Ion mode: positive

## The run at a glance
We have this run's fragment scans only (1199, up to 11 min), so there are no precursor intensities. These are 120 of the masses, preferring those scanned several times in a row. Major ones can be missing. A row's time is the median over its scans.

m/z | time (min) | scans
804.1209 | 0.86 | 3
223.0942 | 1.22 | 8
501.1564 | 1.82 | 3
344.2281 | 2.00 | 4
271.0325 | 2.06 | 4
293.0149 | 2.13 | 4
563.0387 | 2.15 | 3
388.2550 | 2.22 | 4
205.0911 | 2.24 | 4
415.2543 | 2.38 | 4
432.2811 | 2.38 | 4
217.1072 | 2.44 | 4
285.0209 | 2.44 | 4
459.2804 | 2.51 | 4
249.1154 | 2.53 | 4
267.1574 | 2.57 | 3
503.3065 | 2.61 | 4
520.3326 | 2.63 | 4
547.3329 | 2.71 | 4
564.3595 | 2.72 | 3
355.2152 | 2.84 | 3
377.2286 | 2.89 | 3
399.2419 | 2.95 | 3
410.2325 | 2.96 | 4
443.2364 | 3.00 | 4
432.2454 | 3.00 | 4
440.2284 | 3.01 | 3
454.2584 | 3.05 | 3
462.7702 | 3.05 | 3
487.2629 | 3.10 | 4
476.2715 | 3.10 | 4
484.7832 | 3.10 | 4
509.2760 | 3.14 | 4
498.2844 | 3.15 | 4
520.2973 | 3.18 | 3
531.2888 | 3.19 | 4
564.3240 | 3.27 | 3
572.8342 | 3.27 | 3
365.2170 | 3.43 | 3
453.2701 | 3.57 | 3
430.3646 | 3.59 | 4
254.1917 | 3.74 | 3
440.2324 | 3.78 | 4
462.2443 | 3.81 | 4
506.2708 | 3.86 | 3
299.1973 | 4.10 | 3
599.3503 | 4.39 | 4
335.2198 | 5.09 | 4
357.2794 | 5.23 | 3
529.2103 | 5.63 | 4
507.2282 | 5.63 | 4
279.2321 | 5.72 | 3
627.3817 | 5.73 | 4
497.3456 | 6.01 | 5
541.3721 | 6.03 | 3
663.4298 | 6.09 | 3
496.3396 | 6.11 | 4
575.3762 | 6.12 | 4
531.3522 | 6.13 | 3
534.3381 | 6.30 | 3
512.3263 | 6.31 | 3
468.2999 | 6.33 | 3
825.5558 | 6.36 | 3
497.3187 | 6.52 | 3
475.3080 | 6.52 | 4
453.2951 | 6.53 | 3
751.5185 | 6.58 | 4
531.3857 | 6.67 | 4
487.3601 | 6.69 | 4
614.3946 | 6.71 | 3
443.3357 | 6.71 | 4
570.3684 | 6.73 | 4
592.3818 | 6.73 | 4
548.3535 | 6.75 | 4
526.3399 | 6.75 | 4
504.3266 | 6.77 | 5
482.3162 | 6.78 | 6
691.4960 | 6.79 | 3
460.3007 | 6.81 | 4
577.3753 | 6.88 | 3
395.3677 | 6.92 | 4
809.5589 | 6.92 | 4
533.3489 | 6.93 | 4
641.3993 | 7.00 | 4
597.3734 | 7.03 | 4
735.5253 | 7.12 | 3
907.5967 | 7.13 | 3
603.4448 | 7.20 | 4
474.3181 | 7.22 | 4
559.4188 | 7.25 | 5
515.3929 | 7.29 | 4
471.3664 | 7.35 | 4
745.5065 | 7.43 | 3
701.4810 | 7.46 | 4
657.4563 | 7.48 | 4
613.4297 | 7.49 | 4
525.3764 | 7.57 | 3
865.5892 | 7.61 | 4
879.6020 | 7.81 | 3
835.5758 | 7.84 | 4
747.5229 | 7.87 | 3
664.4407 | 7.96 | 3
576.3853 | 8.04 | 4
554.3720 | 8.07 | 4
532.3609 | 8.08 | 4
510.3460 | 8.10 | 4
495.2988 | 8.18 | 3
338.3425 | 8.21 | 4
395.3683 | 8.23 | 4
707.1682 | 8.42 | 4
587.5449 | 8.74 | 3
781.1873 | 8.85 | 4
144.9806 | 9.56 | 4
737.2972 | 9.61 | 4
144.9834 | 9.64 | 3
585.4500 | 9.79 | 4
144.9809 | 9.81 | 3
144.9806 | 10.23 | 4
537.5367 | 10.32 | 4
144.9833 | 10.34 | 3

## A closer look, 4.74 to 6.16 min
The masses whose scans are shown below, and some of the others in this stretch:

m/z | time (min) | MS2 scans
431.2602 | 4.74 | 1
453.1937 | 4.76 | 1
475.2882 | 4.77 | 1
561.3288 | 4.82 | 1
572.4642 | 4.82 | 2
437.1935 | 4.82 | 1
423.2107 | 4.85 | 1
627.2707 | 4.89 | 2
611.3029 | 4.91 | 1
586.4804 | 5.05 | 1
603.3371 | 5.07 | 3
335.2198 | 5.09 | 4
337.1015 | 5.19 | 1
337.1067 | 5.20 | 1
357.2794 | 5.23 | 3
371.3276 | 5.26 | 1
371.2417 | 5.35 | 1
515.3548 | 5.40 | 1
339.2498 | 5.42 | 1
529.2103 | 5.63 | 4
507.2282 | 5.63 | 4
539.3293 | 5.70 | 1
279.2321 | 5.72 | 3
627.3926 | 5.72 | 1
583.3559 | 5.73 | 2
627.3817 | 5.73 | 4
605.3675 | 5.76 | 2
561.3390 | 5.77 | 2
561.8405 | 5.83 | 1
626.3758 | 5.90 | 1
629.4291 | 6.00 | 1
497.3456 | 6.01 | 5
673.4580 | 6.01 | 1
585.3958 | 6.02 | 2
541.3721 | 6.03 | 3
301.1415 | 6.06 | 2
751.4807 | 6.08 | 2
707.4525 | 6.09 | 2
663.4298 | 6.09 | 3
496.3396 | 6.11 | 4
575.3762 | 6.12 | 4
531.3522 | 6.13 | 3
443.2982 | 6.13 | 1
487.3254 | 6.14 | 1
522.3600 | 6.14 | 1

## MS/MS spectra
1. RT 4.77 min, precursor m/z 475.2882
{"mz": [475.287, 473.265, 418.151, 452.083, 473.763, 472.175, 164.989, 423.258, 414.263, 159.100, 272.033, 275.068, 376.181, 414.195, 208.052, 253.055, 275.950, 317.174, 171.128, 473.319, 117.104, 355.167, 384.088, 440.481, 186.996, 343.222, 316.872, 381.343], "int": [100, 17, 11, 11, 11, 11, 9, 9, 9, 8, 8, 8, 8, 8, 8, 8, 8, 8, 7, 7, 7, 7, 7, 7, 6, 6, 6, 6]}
The ion is C22H44NaO9+. Another ion of the same compound would help confirm this.

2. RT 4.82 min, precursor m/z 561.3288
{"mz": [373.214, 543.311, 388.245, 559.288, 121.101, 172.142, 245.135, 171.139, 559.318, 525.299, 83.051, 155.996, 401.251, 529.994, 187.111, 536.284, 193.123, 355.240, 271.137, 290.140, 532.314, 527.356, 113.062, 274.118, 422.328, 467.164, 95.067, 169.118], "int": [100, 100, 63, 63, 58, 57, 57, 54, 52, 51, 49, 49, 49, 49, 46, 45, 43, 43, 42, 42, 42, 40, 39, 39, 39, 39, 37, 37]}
Ion formula probably C28H49O11+. This scan alone may not settle the call. Much of the strong signal is not assigned to this ion.

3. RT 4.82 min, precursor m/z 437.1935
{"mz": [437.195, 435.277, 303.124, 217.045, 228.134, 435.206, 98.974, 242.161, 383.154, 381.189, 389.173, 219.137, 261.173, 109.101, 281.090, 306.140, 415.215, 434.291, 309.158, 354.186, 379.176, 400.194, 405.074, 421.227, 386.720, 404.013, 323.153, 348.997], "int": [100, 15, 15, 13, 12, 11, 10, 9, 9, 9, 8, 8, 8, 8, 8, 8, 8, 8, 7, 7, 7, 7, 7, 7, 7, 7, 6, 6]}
Ion formula probably C24H30NaO6+. This scan alone may not settle the call.

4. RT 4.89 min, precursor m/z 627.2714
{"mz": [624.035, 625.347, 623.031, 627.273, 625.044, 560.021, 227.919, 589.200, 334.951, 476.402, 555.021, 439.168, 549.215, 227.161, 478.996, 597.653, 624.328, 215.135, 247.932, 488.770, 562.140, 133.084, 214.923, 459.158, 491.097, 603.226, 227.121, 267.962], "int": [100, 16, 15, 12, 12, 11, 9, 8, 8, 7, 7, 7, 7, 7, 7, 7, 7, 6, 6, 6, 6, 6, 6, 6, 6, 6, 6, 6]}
Ion formula probably C36H39N2O8+. Another ion of the same compound would help confirm this. Much of the strong signal is not assigned to this ion.

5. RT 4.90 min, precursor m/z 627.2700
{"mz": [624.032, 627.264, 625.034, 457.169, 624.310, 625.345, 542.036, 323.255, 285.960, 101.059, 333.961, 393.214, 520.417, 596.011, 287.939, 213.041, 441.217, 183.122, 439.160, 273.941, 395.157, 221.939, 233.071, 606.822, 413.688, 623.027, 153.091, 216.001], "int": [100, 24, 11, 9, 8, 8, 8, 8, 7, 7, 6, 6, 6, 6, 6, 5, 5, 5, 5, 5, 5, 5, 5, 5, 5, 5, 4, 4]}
Ion formula probably C36H39N2O8+. Another ion of the same compound would help confirm this. Much of the strong signal is not assigned to this ion.

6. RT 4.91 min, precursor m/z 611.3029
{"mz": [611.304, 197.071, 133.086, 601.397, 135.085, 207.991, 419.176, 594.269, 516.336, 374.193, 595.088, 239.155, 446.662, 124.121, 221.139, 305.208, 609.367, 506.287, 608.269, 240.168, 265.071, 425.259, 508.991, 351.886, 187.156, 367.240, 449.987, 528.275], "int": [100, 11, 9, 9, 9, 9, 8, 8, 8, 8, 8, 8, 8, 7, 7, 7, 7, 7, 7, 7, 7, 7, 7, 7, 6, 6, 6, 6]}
The ion is C29H48NaO12+. This scan alone may not settle the call.

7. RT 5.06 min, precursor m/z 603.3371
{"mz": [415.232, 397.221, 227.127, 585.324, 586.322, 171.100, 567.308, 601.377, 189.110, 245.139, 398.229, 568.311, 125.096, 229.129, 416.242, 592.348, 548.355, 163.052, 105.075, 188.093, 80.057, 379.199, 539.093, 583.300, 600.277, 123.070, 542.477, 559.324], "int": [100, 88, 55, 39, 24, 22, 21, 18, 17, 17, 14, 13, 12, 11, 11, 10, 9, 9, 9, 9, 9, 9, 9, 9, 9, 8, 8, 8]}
Ion formula probably C30H51O12+.
Annotated peaks: 585.324 C30H49O11+ (H2O lost); 415.232 C21H35O8+; 398.229 C21H34O7+•; 397.221 C21H33O7+; 245.139 C12H21O5+; 227.127 C12H19O4+; 171.100 C9H15O3+; 125.096 C8H13O+

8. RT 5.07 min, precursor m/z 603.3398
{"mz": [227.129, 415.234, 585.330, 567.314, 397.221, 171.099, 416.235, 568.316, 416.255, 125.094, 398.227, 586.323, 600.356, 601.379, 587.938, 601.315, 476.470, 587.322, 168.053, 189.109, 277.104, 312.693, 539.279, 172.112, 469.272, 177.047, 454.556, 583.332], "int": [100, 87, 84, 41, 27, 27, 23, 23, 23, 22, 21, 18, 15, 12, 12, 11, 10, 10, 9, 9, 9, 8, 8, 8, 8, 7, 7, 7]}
Precursor loses H2O to 585.330. Low-mass fragments fit 172.112 C12H14N+. Formula: undetermined. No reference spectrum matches.

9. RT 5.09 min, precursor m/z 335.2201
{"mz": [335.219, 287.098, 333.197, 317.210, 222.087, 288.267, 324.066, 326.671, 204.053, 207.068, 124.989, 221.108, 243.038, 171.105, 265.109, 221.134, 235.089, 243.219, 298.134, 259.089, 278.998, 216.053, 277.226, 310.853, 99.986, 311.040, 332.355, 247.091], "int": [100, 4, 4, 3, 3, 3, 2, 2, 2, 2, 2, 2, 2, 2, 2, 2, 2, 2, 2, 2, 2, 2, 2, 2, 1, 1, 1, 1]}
Ion formula probably C20H31O4+. This scan alone may not settle the call.

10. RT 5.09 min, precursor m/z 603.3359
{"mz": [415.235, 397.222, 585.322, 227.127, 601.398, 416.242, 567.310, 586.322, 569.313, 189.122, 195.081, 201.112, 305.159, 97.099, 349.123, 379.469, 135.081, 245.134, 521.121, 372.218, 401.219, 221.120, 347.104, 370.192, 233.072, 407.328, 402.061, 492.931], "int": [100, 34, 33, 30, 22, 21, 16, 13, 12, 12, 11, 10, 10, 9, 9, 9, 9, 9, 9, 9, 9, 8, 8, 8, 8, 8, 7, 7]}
The ion is C30H51O12+. This scan alone may not settle the call.

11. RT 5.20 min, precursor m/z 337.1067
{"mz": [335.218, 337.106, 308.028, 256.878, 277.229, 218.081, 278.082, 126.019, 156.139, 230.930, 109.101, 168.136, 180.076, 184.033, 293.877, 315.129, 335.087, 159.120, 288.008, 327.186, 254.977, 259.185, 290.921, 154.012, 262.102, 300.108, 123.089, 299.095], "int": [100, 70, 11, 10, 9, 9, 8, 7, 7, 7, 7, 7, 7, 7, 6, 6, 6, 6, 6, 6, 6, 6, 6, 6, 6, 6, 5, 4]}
Low-mass fragments fit 156.139 C9H18NO+, 126.019 C5H4NO3+, 109.101 C8H13+. Formula: undetermined. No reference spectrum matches.

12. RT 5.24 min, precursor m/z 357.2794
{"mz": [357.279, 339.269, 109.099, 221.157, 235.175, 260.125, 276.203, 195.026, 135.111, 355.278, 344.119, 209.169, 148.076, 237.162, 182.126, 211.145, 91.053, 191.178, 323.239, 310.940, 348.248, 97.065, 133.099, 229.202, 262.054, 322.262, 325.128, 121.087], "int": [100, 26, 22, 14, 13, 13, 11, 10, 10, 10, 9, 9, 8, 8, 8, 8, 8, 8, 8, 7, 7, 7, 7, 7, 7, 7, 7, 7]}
Ion formula probably C24H37O2+. This scan alone may not settle the call.

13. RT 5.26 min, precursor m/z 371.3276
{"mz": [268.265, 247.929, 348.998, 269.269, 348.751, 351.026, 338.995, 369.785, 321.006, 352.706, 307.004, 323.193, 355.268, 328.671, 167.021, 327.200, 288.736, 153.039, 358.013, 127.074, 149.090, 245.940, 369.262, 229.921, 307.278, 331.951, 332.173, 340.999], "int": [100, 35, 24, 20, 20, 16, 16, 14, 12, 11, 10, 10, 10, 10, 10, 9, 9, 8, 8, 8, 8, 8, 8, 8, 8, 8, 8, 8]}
Ion formula probably C21H43N2O3+. This scan alone may not settle the call. Much of the strong signal is not assigned to this ion.

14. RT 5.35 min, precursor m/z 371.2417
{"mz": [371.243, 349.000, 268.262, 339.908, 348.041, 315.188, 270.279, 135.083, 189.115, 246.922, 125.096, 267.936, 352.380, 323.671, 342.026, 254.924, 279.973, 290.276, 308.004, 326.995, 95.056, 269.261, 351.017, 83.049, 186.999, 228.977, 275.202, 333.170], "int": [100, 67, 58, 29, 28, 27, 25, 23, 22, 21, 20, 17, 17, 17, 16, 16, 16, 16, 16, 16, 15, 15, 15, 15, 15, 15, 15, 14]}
Ion formula probably C20H35O6+. This scan alone may not settle the call. Much of the strong signal is not assigned to this ion.

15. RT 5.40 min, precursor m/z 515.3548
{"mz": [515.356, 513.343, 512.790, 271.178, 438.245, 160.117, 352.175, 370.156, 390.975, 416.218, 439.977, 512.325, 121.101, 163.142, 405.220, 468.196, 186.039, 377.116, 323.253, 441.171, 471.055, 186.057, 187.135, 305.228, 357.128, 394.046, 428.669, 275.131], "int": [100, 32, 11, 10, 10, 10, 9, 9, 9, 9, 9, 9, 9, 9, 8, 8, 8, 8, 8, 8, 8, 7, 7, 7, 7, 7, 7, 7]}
Low-mass fragments fit 121.101 C9H13+. Formula: undetermined. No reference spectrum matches.

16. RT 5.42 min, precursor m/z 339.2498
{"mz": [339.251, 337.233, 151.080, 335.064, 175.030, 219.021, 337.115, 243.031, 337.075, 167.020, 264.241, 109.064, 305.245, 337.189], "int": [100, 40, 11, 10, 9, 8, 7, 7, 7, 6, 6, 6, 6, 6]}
Ion formula probably C18H36NaO4+. This scan alone may not settle the call.

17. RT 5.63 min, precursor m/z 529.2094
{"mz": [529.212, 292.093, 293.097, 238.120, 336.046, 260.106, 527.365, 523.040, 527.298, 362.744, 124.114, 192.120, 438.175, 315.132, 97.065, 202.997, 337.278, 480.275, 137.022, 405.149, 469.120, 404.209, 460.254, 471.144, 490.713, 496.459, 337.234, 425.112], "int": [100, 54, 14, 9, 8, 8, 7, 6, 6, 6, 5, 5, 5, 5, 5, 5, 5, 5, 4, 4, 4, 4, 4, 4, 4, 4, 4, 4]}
Likely Asperphenamate, O=C(NC(COC(=O)C(Cc1ccccc1)NC(=O)c1ccccc1)Cc1ccccc1)c1ccccc1 (C32H30N2O4, [M+Na]+).
Chance of each structure for C32H30N2O4 [M+Na]+: Asperphenamate, O=C(NC(COC(=O)C(Cc1ccccc1)NC(=O)c1ccccc1)Cc1ccccc1)c1ccccc1, p=83%; none of these, p=17%
Annotated peaks: 529.212 C32H30N2NaO4+ (precursor); 405.149 C28H21O3+; 292.093 C16H15NNaO3+; 260.106 C18H14NO+; 238.120 C14H17NNaO+; 137.022 C5H6NaO3+; 97.065 C6H9O+

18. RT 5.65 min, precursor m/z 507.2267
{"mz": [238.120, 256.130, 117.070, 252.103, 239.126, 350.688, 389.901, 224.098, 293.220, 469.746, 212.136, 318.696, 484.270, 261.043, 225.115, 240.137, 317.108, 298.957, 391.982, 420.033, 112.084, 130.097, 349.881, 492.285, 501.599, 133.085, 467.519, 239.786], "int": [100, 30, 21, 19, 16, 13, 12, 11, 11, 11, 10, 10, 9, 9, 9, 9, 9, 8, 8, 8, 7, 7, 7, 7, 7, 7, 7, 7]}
Comes out with scan 17, and the two masses fit one molecule, C32H30N2O4, as [M+Na]+ there and [M+H]+ here. Likely Asperphenamate, O=C(NC(COC(=O)C(Cc1ccccc1)NC(=O)c1ccccc1)Cc1ccccc1)c1ccccc1 (C32H30N2O4, [M+H]+).

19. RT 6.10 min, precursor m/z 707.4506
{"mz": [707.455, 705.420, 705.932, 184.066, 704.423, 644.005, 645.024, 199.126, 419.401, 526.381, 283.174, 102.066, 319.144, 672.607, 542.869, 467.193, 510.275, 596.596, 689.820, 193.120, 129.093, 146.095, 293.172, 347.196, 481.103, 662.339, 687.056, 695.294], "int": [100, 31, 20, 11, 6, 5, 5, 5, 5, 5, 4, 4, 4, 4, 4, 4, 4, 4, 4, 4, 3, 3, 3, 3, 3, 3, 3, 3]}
Low-mass fragments fit 146.095 C10H12N+, 102.066 C3H8N3O+. Formula: undetermined. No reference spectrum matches.

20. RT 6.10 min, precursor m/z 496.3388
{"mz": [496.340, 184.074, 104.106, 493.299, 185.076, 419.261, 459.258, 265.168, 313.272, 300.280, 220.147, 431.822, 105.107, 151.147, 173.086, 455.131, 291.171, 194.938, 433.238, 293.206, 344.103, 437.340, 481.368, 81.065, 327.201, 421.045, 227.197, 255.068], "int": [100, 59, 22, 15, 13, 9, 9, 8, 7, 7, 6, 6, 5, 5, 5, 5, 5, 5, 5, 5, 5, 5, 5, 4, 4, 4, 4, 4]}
[M+H]+ of LPC 16:0, C24H50NO7P (rule-based lipid annotation).
Annotated peaks: 496.340 C24H51NO7P+ (precursor); 437.340 C23H50O5P+ (CHNO2 lost); 291.171 C14H28O4P+; 265.168 C15H23NO3+•; 184.074 C5H15NO4P+; 151.147 C11H19+; 104.106 C5H14NO+

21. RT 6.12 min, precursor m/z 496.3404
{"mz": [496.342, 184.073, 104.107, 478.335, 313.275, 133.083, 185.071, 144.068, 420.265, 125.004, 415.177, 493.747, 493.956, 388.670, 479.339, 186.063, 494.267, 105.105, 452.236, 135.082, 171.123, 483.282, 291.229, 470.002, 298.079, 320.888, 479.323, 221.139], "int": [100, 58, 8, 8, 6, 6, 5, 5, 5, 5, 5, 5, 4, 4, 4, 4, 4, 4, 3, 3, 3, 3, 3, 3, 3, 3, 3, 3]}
LPC 16:0, C24H50NO7P, [M+H]+; lysophosphatidylcholine by its class-specific fragments.
Annotated peaks: 496.342 C24H51NO7P+ (precursor); 313.275 C22H35N+•; 184.073 C5H15NO4P+; 104.107 C5H14NO+

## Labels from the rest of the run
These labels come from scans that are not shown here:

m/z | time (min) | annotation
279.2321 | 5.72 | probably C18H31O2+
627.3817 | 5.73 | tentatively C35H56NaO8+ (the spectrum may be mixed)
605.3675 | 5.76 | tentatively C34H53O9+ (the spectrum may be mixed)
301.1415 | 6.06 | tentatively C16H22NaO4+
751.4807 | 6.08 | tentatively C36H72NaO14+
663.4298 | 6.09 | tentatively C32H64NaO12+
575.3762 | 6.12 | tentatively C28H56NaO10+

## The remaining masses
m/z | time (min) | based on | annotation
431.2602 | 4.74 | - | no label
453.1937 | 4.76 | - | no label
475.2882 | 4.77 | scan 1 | probably C22H44NaO9+
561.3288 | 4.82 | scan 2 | tentatively C28H49O11+ (the spectrum may be mixed)
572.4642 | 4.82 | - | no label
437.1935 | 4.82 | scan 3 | tentatively C24H30NaO6+
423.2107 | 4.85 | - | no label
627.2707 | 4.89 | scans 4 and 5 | tentatively C36H39N2O8+ (the spectrum may be mixed)
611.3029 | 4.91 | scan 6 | probably C29H48NaO12+
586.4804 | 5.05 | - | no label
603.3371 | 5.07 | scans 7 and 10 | tentatively C30H51O12+
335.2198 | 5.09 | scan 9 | tentatively C20H31O4+
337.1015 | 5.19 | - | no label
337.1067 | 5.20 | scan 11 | no label
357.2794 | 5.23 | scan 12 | tentatively C24H37O2+
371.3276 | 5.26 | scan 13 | tentatively C21H43N2O3+ (the spectrum may be mixed)
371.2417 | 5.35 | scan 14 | tentatively C20H35O6+ (the spectrum may be mixed)
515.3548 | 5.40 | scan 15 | no label
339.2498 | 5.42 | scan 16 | tentatively C18H36NaO4+
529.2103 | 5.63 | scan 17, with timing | probably [M+Na]+ of the molecule that gives 507.2282 (likely Asperphenamate)
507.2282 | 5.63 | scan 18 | likely Asperphenamate, C32H30N2O4 [M+H]+
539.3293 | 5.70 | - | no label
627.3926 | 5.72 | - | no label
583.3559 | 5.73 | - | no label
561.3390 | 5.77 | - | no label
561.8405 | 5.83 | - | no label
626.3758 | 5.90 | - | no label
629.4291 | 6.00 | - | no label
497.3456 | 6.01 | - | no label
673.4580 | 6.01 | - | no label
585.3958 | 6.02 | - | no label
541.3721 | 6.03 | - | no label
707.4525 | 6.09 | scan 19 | no label
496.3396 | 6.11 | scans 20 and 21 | LPC 16:0, C24H50NO7P [M+H]+
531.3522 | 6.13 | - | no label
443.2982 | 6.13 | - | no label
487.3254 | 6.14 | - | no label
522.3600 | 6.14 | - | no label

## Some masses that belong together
- At 5.63 min, 2 masses probably come from one molecule, likely Asperphenamate (C32H30N2O4): 507.2282 [M+H]+ and 529.2103 [M+Na]+.